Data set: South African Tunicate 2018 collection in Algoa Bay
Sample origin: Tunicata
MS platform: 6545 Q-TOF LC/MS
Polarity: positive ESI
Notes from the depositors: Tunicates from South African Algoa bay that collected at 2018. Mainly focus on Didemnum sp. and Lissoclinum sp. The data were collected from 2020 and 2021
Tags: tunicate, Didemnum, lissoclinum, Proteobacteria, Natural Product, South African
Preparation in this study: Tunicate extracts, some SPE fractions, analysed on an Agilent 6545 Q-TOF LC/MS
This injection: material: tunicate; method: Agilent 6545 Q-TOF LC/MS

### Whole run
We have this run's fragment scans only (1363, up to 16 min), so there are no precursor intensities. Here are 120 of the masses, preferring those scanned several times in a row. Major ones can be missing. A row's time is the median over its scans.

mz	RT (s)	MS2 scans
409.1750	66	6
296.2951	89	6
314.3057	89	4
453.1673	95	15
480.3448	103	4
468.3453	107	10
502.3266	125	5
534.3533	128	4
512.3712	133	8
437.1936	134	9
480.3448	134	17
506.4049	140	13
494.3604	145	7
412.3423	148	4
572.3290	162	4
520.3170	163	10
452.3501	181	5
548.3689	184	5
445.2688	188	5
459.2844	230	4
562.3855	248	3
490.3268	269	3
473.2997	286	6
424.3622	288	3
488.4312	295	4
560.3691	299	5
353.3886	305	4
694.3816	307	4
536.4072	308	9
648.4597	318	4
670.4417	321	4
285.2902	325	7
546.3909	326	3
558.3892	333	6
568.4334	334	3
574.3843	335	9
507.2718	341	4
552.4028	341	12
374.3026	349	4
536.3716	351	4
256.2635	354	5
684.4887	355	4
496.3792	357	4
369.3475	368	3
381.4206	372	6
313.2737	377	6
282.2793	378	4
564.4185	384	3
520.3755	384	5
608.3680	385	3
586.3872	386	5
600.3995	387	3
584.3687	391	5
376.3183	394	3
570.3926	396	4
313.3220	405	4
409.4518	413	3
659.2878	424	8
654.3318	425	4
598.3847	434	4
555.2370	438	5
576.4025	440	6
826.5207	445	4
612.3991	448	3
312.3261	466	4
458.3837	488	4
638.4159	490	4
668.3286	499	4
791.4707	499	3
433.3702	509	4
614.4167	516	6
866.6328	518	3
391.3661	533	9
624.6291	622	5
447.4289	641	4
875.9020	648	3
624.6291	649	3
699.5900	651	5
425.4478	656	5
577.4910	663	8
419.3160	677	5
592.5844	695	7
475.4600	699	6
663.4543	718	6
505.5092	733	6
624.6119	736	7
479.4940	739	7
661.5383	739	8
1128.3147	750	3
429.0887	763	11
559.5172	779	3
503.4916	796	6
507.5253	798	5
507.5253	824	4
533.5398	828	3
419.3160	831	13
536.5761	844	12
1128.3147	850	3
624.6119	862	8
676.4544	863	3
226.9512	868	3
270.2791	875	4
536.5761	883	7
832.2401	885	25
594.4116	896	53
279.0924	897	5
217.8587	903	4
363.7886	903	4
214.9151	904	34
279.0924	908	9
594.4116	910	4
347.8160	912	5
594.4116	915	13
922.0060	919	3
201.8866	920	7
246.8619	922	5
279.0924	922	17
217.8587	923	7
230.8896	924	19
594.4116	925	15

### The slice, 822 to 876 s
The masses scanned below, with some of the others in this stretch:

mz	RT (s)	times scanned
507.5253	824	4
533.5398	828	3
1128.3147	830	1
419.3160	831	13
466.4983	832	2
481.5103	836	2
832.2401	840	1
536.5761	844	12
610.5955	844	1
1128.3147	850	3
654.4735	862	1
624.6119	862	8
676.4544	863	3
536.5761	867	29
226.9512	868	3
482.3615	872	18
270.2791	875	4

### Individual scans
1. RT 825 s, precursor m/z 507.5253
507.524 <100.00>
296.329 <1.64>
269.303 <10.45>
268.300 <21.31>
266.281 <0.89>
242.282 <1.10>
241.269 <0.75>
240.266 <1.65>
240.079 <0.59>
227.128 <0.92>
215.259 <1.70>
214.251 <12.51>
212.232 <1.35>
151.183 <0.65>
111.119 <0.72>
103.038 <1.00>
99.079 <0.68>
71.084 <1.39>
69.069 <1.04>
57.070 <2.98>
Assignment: C33H67N2O+; most likely C33H66N2O as [M+H]+. No structure assigned. A better scan would help confirm this. Estimated probability 0.92.
Peaks: 57.070: C4H9+; 69.069: C5H9+; 214.251: C14H32N+; 268.300: C18H38N+; 296.329: C20H42N+; 507.524: C33H67N2O+ precursor
Chance of each structure for C33H66N2O [M+H]+: CCCCCCCCC=CCCCCCCCCNC(=O)NCCCCCCCCCCCCCC (in silico): 0.19; other: 0.81

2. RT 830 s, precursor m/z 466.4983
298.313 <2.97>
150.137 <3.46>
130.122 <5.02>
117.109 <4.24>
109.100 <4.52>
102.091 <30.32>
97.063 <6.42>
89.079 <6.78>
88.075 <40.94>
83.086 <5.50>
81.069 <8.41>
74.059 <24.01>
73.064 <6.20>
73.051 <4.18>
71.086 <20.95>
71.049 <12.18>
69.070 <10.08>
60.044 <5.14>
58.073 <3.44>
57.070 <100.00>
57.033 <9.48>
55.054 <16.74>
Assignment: Composition C31H64NO+; not identified further. Estimated probability 1.00.
Peaks: 55.054: C4H7+; 57.033: C3H5O+; 57.070: C4H9+; 60.044: C2H6NO+; 69.070: C5H9+; 71.049: C4H7O+; 71.086: C5H11+; 73.064: C4H9O+; 74.059: C3H8NO+; 81.069: C6H9+; 83.086: C6H11+; 88.075: C4H10NO+; 102.091: C5H12NO+; 130.122: C7H16NO+

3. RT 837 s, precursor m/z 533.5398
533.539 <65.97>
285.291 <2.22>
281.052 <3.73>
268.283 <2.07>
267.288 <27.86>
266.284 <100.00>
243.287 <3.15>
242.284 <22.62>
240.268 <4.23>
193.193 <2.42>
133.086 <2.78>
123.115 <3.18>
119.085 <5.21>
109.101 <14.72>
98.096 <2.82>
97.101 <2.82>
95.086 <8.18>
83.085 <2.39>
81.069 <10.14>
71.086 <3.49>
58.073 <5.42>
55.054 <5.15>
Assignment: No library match. Formula candidates: C35H69N2O+ 0.11. Fragments with one fitting formula: 119.085 C9H11+, 109.101 C8H13+, 95.086 C7H11+, 81.069 C6H9+, 55.054 C4H7+.

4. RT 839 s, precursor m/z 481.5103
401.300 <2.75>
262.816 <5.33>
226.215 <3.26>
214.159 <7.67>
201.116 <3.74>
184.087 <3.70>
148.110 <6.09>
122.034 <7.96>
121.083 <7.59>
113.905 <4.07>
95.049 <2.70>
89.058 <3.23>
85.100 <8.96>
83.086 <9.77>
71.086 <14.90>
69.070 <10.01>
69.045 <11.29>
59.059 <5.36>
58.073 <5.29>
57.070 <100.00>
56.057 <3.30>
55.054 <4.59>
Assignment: Composition C31H65N2O+; not identified further. A better scan would help confirm this. Estimated probability 0.96.
Peaks: 55.054: C4H7+; 57.070: C4H9+; 59.059: C2H7N2+; 69.045: C3H5N2+; 69.070: C5H9+; 71.086: C5H11+; 83.086: C6H11+

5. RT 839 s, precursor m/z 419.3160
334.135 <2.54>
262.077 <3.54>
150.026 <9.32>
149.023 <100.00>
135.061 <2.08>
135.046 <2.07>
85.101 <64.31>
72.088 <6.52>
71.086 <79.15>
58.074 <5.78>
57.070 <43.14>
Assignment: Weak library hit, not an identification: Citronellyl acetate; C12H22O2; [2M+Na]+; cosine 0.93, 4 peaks. Formula candidates: C26H43O4+ 0.86. Top candidate: [M+H]+ of C26H42O4. Under C26H43O4+: fragments: 149.023 C8H5O3+, 85.101 C6H13+, 71.086 C5H11+, 57.070 C4H9+.

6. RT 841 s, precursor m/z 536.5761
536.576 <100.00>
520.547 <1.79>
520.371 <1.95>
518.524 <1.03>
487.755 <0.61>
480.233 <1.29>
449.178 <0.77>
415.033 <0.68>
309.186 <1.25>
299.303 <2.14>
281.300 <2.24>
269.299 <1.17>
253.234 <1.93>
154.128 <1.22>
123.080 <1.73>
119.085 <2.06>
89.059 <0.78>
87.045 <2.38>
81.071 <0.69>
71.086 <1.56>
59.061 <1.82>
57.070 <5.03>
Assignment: Tentative composition C36H74NO+.

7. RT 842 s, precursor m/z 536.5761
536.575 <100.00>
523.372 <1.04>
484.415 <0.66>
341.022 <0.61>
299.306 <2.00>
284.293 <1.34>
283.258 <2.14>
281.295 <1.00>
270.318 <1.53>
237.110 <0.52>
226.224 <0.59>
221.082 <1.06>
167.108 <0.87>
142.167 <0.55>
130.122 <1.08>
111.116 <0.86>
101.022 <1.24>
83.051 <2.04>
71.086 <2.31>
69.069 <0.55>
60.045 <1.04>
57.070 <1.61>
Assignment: C36H74NO+; most likely C36H73NO as [M+H]+. No structure assigned.

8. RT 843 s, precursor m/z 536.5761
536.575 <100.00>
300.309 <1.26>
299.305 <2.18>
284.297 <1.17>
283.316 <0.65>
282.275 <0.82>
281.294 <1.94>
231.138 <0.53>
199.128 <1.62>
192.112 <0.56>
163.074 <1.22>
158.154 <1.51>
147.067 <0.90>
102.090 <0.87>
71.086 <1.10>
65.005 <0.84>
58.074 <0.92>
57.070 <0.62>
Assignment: Tentative composition C36H74NO+. A better scan would help confirm this.

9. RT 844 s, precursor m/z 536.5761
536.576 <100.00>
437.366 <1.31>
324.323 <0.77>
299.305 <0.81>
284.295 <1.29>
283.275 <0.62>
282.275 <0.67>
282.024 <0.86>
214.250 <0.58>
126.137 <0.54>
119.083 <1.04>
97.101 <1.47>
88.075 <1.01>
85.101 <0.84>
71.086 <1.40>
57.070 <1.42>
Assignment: Tentative composition C36H74NO+. Estimated probability 0.79.
Peaks: 57.070: C4H9+; 71.086: C5H11+; 85.101: C6H13+; 88.075: C4H10NO+; 97.101: C7H13+; 284.295: C18H38NO+; 536.576: C36H74NO+ precursor
Chance of each structure for C36H73NO [M+H]+: N-octadecyloctadecanamide, CCCCCCCCCCCCCCCCCCNC(=O)CCCCCCCCCCCCCCCCC: 0.34; N-octadecyloctadecan-1-imine oxide, CCCCCCCCCCCCCCCCCC=[N+]([O-])CCCCCCCCCCCCCCCCCC: 0.03; other: 0.63

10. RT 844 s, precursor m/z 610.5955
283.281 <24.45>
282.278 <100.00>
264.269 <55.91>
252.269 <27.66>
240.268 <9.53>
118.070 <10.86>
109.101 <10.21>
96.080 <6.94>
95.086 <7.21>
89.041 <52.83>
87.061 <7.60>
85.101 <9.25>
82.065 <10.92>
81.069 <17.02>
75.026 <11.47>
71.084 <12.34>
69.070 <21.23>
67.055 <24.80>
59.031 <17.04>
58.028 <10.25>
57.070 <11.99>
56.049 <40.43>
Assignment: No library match. No formula scored well. Fragments with one fitting formula: 109.101 C8H13+, 96.080 C6H10N+, 95.086 C7H11+, 85.101 C6H13+, 82.065 C5H8N+, 81.069 C6H9+, 71.084 C5H11+, 69.070 C5H9+, 58.028 C2H4NO+, 57.070 C4H9+, 56.049 C3H6N+.

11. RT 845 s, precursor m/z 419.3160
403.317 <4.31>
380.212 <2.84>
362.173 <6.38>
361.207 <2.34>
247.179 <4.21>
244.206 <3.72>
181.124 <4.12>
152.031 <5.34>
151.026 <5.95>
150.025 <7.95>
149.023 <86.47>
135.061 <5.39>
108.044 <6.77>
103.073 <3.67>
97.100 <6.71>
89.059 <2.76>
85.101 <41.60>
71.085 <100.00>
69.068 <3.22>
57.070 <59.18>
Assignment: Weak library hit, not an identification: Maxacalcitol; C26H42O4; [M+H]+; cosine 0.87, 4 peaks. Formula candidates: C26H43O4+ 0.83. Under C26H43O4+: assigned product ions: 149.023 C8H5O3+, 85.101 C6H13+, 71.085 C5H11+, 57.070 C4H9+.

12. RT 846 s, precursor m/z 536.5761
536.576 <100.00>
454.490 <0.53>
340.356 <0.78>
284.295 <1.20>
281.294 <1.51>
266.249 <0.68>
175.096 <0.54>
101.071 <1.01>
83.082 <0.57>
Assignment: Tentative composition C36H74NO+.

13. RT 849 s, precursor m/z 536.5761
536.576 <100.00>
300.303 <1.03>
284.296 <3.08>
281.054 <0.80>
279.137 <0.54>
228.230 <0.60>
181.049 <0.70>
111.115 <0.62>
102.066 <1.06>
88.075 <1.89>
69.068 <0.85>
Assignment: Tentative composition C36H74NO+.

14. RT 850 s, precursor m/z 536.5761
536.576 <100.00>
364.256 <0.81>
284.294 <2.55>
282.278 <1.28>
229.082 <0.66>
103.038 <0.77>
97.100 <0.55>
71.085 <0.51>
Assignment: Tentative composition C36H74NO+. Estimated probability 0.85.
Peaks: 71.085: C5H11+; 97.100: C7H13+; 282.278: C18H36NO+; 284.294: C18H38NO+; 536.576: C36H74NO+ precursor
Chance of each structure for C36H73NO [M+H]+: N-octadecyloctadecanamide, CCCCCCCCCCCCCCCCCCNC(=O)CCCCCCCCCCCCCCCCC: 0.27; 16-methyl-N-(16-methylheptadecyl)heptadecanamide, CC(C)CCCCCCCCCCCCCCCNC(=O)CCCCCCCCCCCCCCC(C)C: 0.15; N-octadecyloctadecan-1-imine oxide, CCCCCCCCCCCCCCCCCC=[N+]([O-])CCCCCCCCCCCCCCCCCC: 0.06; 36-aminohexatriacontan-18-one, CCCCCCCCCCCCCCCCCC(=O)CCCCCCCCCCCCCCCCCCN: 0.03; other: 0.49

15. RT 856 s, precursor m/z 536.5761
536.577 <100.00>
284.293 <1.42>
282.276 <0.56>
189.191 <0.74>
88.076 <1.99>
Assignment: Tentative composition C36H74NO+. Estimated probability 0.89.
Peaks: 88.076: C4H10NO+; 284.293: C18H38NO+; 536.577: C36H74NO+ precursor

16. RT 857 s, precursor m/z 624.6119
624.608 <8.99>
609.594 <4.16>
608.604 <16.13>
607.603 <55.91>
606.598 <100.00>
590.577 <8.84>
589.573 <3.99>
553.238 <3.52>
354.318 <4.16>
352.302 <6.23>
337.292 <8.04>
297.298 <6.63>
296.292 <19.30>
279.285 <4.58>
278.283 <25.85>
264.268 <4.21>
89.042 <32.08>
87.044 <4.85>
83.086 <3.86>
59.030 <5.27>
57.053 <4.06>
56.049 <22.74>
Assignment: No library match. No formula scored well. Neutral losses: H2O to 606.598. Fragments with one fitting formula: 56.049 C3H6N+.

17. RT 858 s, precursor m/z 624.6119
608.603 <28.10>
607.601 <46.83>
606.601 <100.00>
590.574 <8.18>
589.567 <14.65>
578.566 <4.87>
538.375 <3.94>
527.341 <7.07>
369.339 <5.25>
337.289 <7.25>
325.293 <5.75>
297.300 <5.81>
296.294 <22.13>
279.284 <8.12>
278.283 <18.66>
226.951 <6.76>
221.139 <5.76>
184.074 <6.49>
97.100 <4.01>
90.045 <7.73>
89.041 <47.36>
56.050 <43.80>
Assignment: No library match. No formula scored well. Neutral losses: H2O to 606.601. Fragments with one fitting formula: 56.050 C3H6N+.

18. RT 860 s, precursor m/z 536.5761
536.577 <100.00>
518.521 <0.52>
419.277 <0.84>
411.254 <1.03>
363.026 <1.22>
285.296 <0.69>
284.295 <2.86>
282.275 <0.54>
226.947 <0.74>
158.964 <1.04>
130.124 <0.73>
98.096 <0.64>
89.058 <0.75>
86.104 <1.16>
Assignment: Tentative composition C36H74NO+.

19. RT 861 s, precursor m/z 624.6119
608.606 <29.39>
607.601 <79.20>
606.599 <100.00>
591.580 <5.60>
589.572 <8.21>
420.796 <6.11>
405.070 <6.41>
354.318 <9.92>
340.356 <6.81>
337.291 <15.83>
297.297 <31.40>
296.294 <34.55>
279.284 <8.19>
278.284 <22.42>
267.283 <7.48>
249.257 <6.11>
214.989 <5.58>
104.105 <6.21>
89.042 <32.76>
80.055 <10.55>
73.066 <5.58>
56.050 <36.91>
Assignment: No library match. Formula candidates: C43H78NO+ 0.60. Under C43H78NO+: fragments: 606.599 C43H76N+, 589.572 C43H73+, 340.356 C22H46NO+, 296.294 C19H38NO+, 278.284 C19H36N+, 249.257 C18H33+, 56.050 C3H6N+. Neutral losses: H2O to 606.599.

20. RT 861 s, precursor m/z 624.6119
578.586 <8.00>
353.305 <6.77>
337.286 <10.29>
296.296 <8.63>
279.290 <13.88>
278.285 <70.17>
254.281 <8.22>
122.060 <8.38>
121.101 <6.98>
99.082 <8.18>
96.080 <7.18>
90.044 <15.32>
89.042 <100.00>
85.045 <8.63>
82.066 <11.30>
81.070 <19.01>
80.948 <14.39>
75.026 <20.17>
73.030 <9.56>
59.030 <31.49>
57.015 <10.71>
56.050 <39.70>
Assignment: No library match. No formula scored well. Fragments with one fitting formula: 122.060 C7H8NO+, 121.101 C9H13+, 96.080 C6H10N+, 82.066 C5H8N+, 81.070 C6H9+, 56.050 C3H6N+.

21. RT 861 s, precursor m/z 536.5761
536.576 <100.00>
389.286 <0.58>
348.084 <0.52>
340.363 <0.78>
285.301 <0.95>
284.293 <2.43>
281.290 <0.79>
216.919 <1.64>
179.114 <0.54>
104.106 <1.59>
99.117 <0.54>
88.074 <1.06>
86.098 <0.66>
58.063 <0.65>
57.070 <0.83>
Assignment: Tentatively N-octadecyloctadecanamide, CCCCCCCCCCCCCCCCCCNC(=O)CCCCCCCCCCCCCCCCC or a related isomer (C36H73NO, [M+H]+). Estimated probability 0.56. Likely class: Fatty Acyls.
Peaks: 57.070: C4H9+; 88.074: C4H10NO+; 99.117: C7H15+; 104.106: C5H14NO+; 284.293: C18H38NO+; 536.576: C36H74NO+ precursor

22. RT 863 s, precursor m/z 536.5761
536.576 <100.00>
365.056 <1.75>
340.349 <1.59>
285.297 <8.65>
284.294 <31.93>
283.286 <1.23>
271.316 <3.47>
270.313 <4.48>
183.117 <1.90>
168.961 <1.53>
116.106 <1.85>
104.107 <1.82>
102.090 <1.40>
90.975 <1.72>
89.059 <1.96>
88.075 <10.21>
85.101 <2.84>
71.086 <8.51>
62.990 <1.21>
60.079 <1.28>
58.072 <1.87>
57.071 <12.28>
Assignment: C36H74NO+; most likely C36H73NO as [M+H]+. No structure assigned. Estimated probability 0.94. Likely class: Fatty Acyls.
Peaks: 57.071: C4H9+; 71.086: C5H11+; 85.101: C6H13+; 88.075: C4H10NO+; 104.107: C5H14NO+; 116.106: C6H14NO+; 284.294: C18H38NO+; 536.576: C36H74NO+ precursor

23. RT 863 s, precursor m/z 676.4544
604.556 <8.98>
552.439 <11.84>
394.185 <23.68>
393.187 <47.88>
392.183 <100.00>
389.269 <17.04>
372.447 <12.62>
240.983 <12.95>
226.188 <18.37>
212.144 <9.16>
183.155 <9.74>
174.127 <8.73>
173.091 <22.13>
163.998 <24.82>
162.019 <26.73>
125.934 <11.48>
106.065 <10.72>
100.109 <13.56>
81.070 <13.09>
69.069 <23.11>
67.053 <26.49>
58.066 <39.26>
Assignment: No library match. No formula scored well. Fragments with one fitting formula: 174.127 C12H16N+, 106.065 C7H8N+, 81.070 C6H9+, 69.069 C5H9+.

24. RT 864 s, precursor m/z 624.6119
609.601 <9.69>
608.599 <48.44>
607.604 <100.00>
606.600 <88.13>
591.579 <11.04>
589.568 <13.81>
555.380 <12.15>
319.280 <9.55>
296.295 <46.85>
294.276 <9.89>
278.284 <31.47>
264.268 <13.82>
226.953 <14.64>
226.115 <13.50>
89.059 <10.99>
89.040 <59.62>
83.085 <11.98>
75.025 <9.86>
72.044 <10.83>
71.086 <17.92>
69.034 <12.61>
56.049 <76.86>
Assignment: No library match. No formula scored well. Neutral losses: H2O to 606.600. Fragments with one fitting formula: 89.059 C4H9O2+, 83.085 C6H11+, 72.044 C3H6NO+, 71.086 C5H11+, 69.034 C4H5O+, 56.049 C3H6N+.

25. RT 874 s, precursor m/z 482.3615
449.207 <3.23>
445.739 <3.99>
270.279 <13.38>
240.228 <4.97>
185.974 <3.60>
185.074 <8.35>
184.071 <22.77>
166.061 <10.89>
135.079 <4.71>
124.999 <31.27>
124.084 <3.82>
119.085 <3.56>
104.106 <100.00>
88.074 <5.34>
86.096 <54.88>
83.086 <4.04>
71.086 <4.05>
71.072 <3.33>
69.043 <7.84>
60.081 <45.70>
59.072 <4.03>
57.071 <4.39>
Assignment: C24H53NO6P+; most likely C24H52NO6P as [M+H]+. No structure assigned. Estimated probability 0.77. Likely class: Glycerophospholipids.
Peaks: 60.081: C3H10N+; 71.086: C5H11+; 83.086: C6H11+; 86.096: C5H12N+; 104.106: C5H14NO+; 124.999: C2H6O4P+; 135.079: C9H11O+; 166.061: C5H13NO3P+; 270.279: C17H36NO+

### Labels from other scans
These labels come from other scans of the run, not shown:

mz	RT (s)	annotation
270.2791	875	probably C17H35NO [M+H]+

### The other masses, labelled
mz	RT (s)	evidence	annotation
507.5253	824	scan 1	probably C33H66N2O [M+H]+
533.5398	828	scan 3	not assigned
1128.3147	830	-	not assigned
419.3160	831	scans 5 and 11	not assigned
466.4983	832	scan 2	C31H64NO+
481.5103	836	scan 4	probably C31H65N2O+
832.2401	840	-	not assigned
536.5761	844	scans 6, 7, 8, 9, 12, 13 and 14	probably C36H73NO [M+H]+
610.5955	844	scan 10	not assigned
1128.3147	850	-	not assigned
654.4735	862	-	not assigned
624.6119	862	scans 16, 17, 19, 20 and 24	not assigned
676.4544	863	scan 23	not assigned
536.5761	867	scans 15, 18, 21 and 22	tentatively N-octadecyloctadecanamide or an isomer, C36H73NO [M+H]+, usually a lab contaminant
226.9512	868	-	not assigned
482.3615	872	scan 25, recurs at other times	probably C24H52NO6P [M+H]+ (perhaps background, or a peak's tail)